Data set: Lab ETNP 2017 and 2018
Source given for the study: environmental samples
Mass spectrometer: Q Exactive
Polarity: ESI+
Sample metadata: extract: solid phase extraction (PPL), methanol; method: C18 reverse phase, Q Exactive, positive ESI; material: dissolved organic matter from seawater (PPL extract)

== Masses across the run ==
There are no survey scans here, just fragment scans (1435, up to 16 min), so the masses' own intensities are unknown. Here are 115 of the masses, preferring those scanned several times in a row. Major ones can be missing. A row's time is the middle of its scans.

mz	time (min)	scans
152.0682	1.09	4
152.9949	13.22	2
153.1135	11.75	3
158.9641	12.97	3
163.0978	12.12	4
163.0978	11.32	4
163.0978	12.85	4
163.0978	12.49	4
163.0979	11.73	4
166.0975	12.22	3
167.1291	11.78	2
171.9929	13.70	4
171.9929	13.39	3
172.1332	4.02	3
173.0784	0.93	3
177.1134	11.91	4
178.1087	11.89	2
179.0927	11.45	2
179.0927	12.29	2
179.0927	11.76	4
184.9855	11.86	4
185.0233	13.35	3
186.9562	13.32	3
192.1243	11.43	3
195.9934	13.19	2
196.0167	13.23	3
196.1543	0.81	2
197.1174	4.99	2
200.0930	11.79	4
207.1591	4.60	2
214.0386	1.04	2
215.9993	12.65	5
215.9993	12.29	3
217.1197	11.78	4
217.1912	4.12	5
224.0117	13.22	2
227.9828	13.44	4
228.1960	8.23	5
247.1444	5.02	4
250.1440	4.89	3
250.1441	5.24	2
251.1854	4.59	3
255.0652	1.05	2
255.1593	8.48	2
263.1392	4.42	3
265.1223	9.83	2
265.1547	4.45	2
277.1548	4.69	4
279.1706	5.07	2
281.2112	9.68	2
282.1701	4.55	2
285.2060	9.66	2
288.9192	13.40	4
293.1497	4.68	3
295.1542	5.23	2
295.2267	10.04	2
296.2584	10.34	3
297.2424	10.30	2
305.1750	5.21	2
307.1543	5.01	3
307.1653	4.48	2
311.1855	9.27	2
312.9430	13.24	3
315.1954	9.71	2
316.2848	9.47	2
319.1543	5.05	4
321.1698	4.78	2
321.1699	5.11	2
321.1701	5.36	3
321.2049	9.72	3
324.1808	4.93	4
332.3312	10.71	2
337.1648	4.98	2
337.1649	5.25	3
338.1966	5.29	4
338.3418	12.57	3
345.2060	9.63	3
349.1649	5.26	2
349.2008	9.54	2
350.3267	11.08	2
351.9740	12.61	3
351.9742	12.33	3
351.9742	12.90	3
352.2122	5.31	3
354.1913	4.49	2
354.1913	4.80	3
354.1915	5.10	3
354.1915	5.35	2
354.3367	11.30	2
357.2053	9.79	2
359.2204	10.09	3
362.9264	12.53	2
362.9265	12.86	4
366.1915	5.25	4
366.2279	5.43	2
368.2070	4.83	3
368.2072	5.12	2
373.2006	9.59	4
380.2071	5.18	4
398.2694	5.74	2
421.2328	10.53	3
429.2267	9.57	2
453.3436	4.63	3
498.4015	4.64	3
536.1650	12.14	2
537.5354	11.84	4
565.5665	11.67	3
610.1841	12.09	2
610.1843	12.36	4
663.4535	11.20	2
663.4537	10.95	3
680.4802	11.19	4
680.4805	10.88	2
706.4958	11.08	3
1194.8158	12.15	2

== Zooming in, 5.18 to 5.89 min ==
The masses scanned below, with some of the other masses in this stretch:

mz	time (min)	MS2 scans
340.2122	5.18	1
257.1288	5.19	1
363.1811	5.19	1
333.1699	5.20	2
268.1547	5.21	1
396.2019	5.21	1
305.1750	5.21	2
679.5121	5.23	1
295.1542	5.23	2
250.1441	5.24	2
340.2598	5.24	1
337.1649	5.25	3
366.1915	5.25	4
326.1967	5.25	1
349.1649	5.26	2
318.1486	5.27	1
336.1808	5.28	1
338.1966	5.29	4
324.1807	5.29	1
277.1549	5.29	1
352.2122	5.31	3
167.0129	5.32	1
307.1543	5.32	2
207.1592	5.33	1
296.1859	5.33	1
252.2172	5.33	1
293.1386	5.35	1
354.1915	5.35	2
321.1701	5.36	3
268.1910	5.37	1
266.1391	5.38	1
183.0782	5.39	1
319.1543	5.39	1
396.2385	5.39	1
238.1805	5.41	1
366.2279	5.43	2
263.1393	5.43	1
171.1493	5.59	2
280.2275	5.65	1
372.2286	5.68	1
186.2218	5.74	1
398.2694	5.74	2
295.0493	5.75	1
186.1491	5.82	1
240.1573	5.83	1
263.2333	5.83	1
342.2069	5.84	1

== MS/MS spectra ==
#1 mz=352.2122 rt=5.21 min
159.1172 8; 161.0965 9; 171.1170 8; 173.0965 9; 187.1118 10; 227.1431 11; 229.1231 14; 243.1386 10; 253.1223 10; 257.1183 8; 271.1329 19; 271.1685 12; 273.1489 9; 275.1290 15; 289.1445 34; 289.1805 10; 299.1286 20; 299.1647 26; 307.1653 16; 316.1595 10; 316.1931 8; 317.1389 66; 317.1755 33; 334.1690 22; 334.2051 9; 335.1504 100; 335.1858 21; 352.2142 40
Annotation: C19H30NO5+; most likely C19H26O5 as [M+NH4]+. No structure assigned.

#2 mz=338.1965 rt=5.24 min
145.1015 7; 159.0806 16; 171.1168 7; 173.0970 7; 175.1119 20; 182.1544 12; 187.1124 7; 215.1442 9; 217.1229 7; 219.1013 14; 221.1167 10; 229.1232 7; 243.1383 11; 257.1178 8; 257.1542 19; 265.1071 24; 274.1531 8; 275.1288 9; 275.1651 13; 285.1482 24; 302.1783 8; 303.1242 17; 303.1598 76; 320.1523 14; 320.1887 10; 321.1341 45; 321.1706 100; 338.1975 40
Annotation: C18H28NO5+; most likely C18H24O5 as [M+NH4]+. No structure assigned. (p = 0.95).
Assigned peaks: 338.1975 precursor; 321.1706 C18H25O5+ (NH3 lost); 303.1598 C18H23O4+ (H2O + NH3 lost); 285.1482 C18H21O3+ (2 H2O + NH3 lost); 275.1651 C17H23O3+ (CH5NO2 lost); 275.1288 C16H19O4+; 265.1071 C14H17O5+ (C4H11N lost); 257.1542 C17H21O2+; 257.1178 C16H17O3+; 243.1383 C16H19O2+; 229.1232 C15H17O2+; 221.1167 C13H17O3+; 219.1013 C13H15O3+; 217.1229 C14H17O2+; 215.1442 C15H19O+; 187.1124 C13H15O+; 182.1544 C11H20NO+; 175.1119 C12H15O+; 173.0970 C12H13O+; 171.1168 C13H15+; 159.0806 C11H11O+; 145.1015 C11H13+

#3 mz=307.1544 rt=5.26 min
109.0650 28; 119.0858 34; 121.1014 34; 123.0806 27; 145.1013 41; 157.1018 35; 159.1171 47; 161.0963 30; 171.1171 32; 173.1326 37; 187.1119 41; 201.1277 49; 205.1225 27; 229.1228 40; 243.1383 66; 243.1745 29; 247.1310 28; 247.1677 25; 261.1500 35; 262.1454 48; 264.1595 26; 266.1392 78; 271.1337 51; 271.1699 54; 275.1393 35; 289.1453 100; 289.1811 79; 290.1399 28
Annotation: Precursor loses 2 H2O to 271.1337, CH2O2 to 261.1500, CH2O2 + H2O to 243.1383, C6H10O5 to 145.1013. Fragments with one fitting formula: 173.1326 C13H17+, 171.1171 C13H15+, 159.1171 C12H15+, 157.1018 C12H13+, 145.1013 C11H13+, 123.0806 C8H11O+, 121.1014 C9H13+, 119.0858 C9H11+, 109.0650 C7H9O+.

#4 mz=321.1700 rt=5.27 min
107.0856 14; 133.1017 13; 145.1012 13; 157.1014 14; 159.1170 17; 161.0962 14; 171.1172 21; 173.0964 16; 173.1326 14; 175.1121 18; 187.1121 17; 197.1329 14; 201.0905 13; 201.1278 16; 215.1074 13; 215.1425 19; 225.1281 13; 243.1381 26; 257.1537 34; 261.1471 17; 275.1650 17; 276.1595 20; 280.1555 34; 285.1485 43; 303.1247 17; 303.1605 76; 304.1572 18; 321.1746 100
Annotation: Elutes with scan 2, and the two masses fit one molecule, C18H24O5, as [M+NH4]+ there and [M+H]+ here. Going by this scan only: Precursor loses H2O to 303.1605, 2 H2O to 285.1485, CH2O2 + H2O to 257.1537, C6H10O4 to 175.1121. Fragments with one fitting formula: 173.1326 C13H17+, 171.1172 C13H15+, 159.1170 C12H15+, 157.1014 C12H13+, 145.1012 C11H13+, 133.1017 C10H13+, 107.0856 C8H11+.

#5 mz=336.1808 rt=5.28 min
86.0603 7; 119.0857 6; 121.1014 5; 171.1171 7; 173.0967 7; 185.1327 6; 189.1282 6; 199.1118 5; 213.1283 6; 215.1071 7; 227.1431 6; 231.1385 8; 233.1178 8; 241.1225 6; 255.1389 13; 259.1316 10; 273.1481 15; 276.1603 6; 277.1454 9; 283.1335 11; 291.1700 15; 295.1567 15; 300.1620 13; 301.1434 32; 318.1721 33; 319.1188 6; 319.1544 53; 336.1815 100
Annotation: C18H26NO5+; most likely C18H22O5 as [M+NH4]+. No structure assigned. (p = 0.95).
Assigned peaks: 336.1815 precursor; 319.1544 C18H23O5+ (NH3 lost); 301.1434 C18H21O4+ (H2O + NH3 lost); 283.1335 C18H19O3+ (2 H2O + NH3 lost); 276.1603 C16H22NO3+ (C2H4O2 lost); 273.1481 C17H21O3+ (CH5NO2 lost); 255.1389 C17H19O2+; 241.1225 C16H17O2+; 233.1178 C14H17O3+; 231.1385 C15H19O2+; 227.1431 C16H19O+; 215.1071 C14H15O2+; 213.1283 C15H17O+; 199.1118 C14H15O+; 189.1282 C13H17O+; 185.1327 C14H17+; 173.0967 C12H13O+; 171.1171 C13H15+; 121.1014 C9H13+; 119.0857 C9H11+

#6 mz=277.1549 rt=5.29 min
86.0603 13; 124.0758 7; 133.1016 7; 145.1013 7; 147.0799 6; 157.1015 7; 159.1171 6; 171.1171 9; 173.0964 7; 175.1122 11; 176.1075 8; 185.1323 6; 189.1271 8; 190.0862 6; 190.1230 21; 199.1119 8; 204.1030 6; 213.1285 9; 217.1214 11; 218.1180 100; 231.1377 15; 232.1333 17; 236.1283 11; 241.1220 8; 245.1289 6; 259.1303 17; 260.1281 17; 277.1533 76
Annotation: Tentative composition C15H21N2O3+. (p = 0.58).
Assigned peaks: 277.1533 precursor; 260.1281 C15H18NO3+ (NH3 lost); 245.1289 C14H17N2O2+ (CH4O lost); 236.1283 C13H18NO3+ (C2H3N lost); 232.1333 C14H18NO2+ (CH3NO lost); 218.1180 C13H16NO2+ (C2H5NO lost); 204.1030 C12H14NO2+ (C3H7NO lost); 199.1119 C14H15O+ (CH6N2O2 lost); 190.1230 C12H16NO+ (C3H5NO2 lost); 190.0862 C11H12NO2+ (C4H9NO lost); 189.1271 C13H17O+ (C2H4N2O2 lost); 185.1323 C14H17+ (CH4N2O3 lost); 176.1075 C11H14NO+; 175.1122 C12H15O+; 173.0964 C12H13O+; 171.1171 C13H15+; 159.1171 C12H15+; 157.1015 C12H13+; 147.0799 C10H11O+; 145.1013 C11H13+; 133.1016 C10H13+; 124.0758 C7H10NO+; 86.0603 C4H8NO+

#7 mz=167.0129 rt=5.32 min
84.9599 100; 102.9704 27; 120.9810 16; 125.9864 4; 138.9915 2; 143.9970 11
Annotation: Likely inorganic or metal-containing ion. (p = 0.80)

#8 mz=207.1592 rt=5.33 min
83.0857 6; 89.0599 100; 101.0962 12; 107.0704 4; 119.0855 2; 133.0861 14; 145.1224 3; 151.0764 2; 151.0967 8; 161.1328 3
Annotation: Best structure, with high confidence: Triethylene glycol monobutyl ether, CCCCOCCOCCOCCO (C10H22O4, [M+H]+). (p = 0.97). Likely class: Organooxygen compounds.
Possible structures for C10H22O4 [M+H]+ (probability): Triethylene glycol monobutyl ether, CCCCOCCOCCOCCO: 0.97; something else: 0.03
Assigned peaks: 151.0967 C6H15O4+ (C4H8 lost); 133.0861 C6H13O3+ (C4H10O lost); 107.0704 C4H11O3+; 101.0962 C6H13O+; 89.0599 C4H9O2+; 83.0857 C6H11+

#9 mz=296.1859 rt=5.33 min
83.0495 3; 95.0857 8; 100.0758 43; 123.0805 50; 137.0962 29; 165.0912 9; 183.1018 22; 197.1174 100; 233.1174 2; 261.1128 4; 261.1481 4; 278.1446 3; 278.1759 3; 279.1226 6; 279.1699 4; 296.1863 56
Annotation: The ion is C16H26NO4+. (p = 0.98).
Assigned peaks: 296.1863 precursor; 197.1174 C11H17O3+ (C5H9NO lost); 183.1018 C10H15O3+; 165.0912 C10H13O2+; 137.0962 C9H13O+; 123.0805 C8H11O+; 100.0758 C5H10NO+; 95.0857 C7H11+

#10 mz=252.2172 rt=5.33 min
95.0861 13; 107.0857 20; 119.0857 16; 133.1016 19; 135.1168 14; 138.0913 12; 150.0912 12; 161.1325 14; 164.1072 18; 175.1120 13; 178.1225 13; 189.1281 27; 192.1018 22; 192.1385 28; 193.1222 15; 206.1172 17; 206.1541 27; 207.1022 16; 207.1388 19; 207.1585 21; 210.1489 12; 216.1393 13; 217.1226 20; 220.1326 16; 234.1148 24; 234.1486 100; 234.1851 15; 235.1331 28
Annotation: The ion is C12H30NO4+. This scan alone may not settle the call.

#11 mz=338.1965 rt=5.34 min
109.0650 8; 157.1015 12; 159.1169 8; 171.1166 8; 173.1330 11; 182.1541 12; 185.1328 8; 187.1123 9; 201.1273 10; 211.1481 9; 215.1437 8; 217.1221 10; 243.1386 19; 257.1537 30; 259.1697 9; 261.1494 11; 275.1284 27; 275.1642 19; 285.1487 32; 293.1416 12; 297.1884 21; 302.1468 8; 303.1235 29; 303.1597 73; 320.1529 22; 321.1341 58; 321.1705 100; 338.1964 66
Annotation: C18H28NO5+; most likely C18H24O5 as [M+NH4]+. No structure assigned. (p = 0.97).
Assigned peaks: 338.1964 precursor; 321.1705 C18H25O5+ (NH3 lost); 303.1597 C18H23O4+ (H2O + NH3 lost); 285.1487 C18H21O3+ (2 H2O + NH3 lost); 275.1642 C17H23O3+ (CH5NO2 lost); 275.1284 C16H19O4+; 261.1494 C16H21O3+ (C2H7NO2 lost); 259.1697 C17H23O2+ (CH5NO3 lost); 257.1537 C17H21O2+; 243.1386 C16H19O2+; 217.1221 C14H17O2+; 215.1437 C15H19O+; 211.1481 C16H19+; 201.1273 C14H17O+; 187.1123 C13H15O+; 185.1328 C14H17+; 182.1541 C11H20NO+; 173.1330 C13H17+; 171.1166 C13H15+; 159.1169 C12H15+; 157.1015 C12H13+; 109.0650 C7H9O+

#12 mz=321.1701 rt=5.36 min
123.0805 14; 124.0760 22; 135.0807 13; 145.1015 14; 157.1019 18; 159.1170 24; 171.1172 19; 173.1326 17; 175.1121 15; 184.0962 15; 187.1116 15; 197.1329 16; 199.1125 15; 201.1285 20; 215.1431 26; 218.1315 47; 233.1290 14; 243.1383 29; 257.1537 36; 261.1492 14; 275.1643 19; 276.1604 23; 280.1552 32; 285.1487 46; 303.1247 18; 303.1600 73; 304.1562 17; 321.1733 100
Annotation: Appears at about the same time as scan 2, and together they fit one molecule, C18H24O5, as [M+NH4]+ there and [M+H]+ here. From this scan alone: Precursor loses H2O to 303.1600, 2 H2O to 285.1487, CH2O2 + H2O to 257.1537, C6H10O5 to 159.1170. Fragments with one fitting formula: 173.1326 C13H17+, 171.1172 C13H15+, 159.1170 C12H15+, 145.1015 C11H13+, 135.0807 C9H11O+, 124.0760 C7H10NO+, 123.0805 C8H11O+.

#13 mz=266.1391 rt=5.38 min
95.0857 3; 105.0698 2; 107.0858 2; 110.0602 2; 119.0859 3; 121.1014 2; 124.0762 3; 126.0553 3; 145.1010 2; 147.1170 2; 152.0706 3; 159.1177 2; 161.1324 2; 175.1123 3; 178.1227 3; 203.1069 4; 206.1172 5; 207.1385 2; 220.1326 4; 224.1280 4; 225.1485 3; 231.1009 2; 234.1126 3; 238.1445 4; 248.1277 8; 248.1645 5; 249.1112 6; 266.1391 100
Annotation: The ion is C14H20NO4+. Another ion of the same compound would help confirm this. (p = 0.92).
Assigned peaks: 266.1391 precursor; 248.1277 C14H18NO3+ (H2O lost); 238.1445 C13H20NO3+ (CO lost); 234.1126 C13H16NO3+ (CH4O lost); 231.1009 C14H15O3+ (H2O + NH3 lost); 224.1280 C12H18NO3+ (C2H2O lost); 220.1326 C13H18NO2+ (CH2O2 lost); 207.1385 C13H19O2+ (CHNO2 lost); 206.1172 C12H16NO2+ (C2H4O2 lost); 203.1069 C13H15O2+ (CH5NO2 lost); 178.1227 C11H16NO+ (C3H4O3 lost); 175.1123 C12H15O+ (C2H5NO3 lost); 161.1324 C12H17+; 159.1177 C12H15+; 152.0706 C8H10NO2+; 147.1170 C11H15+; 145.1010 C11H13+; 126.0553 C6H8NO2+; 124.0762 C7H10NO+; 121.1014 C9H13+; 119.0859 C9H11+; 110.0602 C6H8NO+; 107.0858 C8H11+; 105.0698 C8H9+; 95.0857 C7H11+

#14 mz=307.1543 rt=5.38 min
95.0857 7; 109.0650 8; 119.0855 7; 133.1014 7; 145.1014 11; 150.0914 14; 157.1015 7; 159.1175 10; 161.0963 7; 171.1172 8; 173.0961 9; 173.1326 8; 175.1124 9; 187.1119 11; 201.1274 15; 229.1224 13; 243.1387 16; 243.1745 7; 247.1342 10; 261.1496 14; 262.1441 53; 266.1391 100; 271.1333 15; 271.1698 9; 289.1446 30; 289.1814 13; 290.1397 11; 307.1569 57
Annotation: Precursor loses H2O to 289.1446, 2 H2O to 271.1333, CH2O2 to 261.1496, CH2O2 + H2O to 243.1387. Fragments with one fitting formula: 173.1326 C13H17+, 171.1172 C13H15+, 157.1015 C12H13+, 150.0914 C9H12NO+, 145.1014 C11H13+, 133.1014 C10H13+, 119.0855 C9H11+, 109.0650 C7H9O+, 95.0857 C7H11+.

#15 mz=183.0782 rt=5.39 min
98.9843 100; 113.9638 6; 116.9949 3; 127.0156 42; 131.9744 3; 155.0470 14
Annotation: Best structure, with high confidence: Triethyl phosphate, CCOP(=O)(OCC)OCC (C6H15O4P, [M+H]+). (p = 0.98). Likely class: Organic phosphoric acids and derivatives.
Possible structures for C6H15O4P [M+H]+ (probability): Triethyl phosphate, CCOP(=O)(OCC)OCC: 0.98; something else: 0.02
Assigned peaks: 155.0470 C4H12O4P+ (C2H4 lost); 127.0156 C2H8O4P+ (C4H8 lost); 98.9843 H4O4P+ (C6H12 lost)

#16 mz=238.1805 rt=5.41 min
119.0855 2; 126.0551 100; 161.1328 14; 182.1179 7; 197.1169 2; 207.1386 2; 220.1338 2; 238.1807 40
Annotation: C14H24NO2+; most likely C14H23NO2 as [M+H]+. No structure assigned. (p = 0.88).
Assigned peaks: 238.1807 precursor; 182.1179 C10H16NO2+ (C4H8 lost); 161.1328 C12H17+ (C2H7NO2 lost); 126.0551 C6H8NO2+

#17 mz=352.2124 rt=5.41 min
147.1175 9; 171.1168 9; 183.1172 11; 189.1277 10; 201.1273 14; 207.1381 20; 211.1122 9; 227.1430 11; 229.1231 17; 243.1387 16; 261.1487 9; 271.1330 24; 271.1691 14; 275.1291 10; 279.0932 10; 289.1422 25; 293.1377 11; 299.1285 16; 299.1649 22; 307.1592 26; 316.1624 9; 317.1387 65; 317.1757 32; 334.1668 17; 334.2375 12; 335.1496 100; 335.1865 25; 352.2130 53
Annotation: C19H30NO5+; most likely C19H26O5 as [M+NH4]+. No structure assigned.

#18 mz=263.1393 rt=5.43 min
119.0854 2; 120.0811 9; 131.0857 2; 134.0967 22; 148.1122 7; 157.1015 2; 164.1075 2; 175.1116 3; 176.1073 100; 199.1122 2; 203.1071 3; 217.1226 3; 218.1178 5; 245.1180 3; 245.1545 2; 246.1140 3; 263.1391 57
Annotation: The ion is C14H19N2O3+. (p = 0.99).
Assigned peaks: 263.1391 precursor; 218.1178 C13H16NO2+ (CH3NO lost); 176.1073 C11H14NO+ (C3H5NO2 lost); 148.1122 C10H14N+; 134.0967 C9H12N+; 120.0811 C8H10N+

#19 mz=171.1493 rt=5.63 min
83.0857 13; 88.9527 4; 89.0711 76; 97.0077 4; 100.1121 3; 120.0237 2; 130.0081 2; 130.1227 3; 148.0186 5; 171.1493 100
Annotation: C9H19N2O+; most likely C9H18N2O as [M+H]+. No structure assigned. (p = 0.94).
Possible structures for C9H18N2O [M+H]+ (probability): 2-amino-N-cyclohexylpropanamide, CC(N)C(=O)NC1CCCCC1: 0.08; 2-(methylamino)-N-(1-methylcyclopentyl)acetamide, CNCC(=O)NC1(C)CCCC1: 0.04; 1-Cyclohexyl-3-ethylurea, CCNC(=O)NC1CCCCC1: 0.04; something else: 0.84
Assigned peaks: 171.1493 precursor; 130.1227 C7H16NO+ (C2H3N lost); 89.0711 C3H9N2O+ (C6H10 lost); 83.0857 C6H11+ (C3H8N2O lost)

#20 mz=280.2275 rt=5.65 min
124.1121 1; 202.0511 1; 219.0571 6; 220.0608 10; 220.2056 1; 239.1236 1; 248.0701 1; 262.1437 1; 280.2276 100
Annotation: Tentative composition C17H30NO2+. This scan alone may not settle the call.

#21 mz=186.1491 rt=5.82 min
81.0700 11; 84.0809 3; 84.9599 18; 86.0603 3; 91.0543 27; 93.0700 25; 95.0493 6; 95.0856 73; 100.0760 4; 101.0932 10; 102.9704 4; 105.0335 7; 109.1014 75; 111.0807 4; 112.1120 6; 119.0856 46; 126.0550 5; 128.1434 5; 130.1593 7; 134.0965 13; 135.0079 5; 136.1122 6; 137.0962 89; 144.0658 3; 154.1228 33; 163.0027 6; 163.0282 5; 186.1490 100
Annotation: The ion is C10H20NO2+. (p = 1.00).
Assigned peaks: 186.1490 precursor; 154.1228 C9H16NO+ (CH4O lost); 137.0962 C9H13O+; 136.1122 C9H14N+; 134.0965 C9H12N+; 130.1593 C8H20N+ (C2O2 lost); 128.1434 C8H18N+ (C2H2O2 lost); 119.0856 C9H11+; 112.1120 C7H14N+ (C3H6O2 lost); 111.0807 C7H11O+ (C3H9NO lost); 109.1014 C8H13+ (C2H7NO2 lost); 100.0760 C5H10NO+ (C5H10O lost); 95.0856 C7H11+ (C3H9NO2 lost); 95.0493 C6H7O+; 93.0700 C7H9+; 91.0543 C7H7+; 81.0700 C6H9+

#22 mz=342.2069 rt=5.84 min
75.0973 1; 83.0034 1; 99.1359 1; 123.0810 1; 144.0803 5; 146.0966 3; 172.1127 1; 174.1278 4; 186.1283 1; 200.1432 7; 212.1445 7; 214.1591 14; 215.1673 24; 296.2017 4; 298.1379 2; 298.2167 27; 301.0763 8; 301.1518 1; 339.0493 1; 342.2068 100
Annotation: The ion is C21H28NO3+. (p = 0.98).
Assigned peaks: 342.2068 precursor; 298.2167 C20H28NO+ (CO2 lost); 296.2017 C20H26NO+ (CH2O2 lost); 215.1673 C15H21N+•; 214.1591 C15H20N+; 212.1445 C15H18N+; 200.1432 C14H18N+; 186.1283 C13H16N+; 174.1278 C12H16N+; 172.1127 C12H14N+; 146.0966 C10H12N+; 144.0803 C10H10N+; 123.0810 C8H11O+

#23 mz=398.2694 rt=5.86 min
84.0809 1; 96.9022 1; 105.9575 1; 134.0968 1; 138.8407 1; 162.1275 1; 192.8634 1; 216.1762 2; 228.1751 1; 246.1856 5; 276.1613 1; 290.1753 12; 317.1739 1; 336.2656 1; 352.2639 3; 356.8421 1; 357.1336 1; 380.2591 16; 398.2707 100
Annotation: The ion is C25H36NO3+. (p = 1.00).
Assigned peaks: 398.2707 precursor; 380.2591 C25H34NO2+ (H2O lost); 352.2639 C24H34NO+ (CH2O2 lost); 290.1753 C17H24NO3+; 246.1856 C16H24NO+; 134.0968 C9H12N+; 84.0809 C5H10N+

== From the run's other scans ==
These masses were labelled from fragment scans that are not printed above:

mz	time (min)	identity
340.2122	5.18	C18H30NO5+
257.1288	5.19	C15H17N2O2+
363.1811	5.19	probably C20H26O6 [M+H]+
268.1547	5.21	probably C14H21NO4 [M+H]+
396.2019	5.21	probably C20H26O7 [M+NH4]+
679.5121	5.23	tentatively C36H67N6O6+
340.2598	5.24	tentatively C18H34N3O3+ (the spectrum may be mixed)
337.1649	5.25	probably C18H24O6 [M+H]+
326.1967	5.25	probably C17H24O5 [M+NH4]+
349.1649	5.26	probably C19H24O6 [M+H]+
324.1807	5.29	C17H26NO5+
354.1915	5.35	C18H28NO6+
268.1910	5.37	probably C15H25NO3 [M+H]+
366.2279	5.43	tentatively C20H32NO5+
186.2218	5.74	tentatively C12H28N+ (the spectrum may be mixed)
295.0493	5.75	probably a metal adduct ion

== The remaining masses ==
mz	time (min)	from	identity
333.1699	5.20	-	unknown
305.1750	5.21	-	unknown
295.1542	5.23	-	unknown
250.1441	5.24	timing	probably [M+H-H2O]+ of the molecule that gives 268.1547 (C14H21NO4)
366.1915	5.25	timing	probably [M+NH4]+ of the molecule that gives 349.1649 (C19H24O6)
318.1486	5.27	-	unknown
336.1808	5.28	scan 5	probably C18H22O5 [M+NH4]+
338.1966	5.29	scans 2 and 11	probably C18H24O5 [M+NH4]+
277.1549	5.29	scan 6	tentatively C15H21N2O3+
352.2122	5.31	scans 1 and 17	probably C19H26O5 [M+NH4]+
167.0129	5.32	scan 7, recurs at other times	probably an inorganic or metal-containing ion (perhaps background, or a peak's tail)
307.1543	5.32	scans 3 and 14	unknown
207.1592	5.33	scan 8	Triethylene glycol monobutyl ether, C10H22O4 [M+H]+, usually a lab contaminant
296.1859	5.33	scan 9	C16H26NO4+
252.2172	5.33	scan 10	probably C12H30NO4+
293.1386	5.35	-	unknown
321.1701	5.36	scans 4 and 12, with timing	probably [M+H]+ of the molecule that gives 338.1966 (C18H24O5)
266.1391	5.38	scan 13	probably C14H20NO4+
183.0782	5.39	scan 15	Triethyl phosphate, C6H15O4P [M+H]+, usually a lab contaminant
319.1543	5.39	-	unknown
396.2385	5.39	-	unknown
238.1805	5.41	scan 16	probably C14H23NO2 [M+H]+
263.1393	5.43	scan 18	C14H19N2O3+
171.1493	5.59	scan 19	probably C9H18N2O [M+H]+
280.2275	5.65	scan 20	tentatively C17H30NO2+
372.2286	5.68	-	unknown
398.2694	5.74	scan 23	C25H36NO3+
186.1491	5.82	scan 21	C10H20NO2+
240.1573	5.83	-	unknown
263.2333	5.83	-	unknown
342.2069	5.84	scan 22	C21H28NO3+

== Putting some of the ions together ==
- At 5.21 min, 2 masses probably come from one molecule, C14H21NO4: 268.1547 [M+H]+ and 250.1441 [M+H-H2O]+.
- At 5.26 min, 2 masses probably come from one molecule, C19H24O6: 349.1649 [M+H]+ and 366.1915 [M+NH4]+.
- At 5.29 min, 2 masses probably come from one molecule, C18H24O5: 338.1966 [M+NH4]+ and 321.1701 [M+H]+.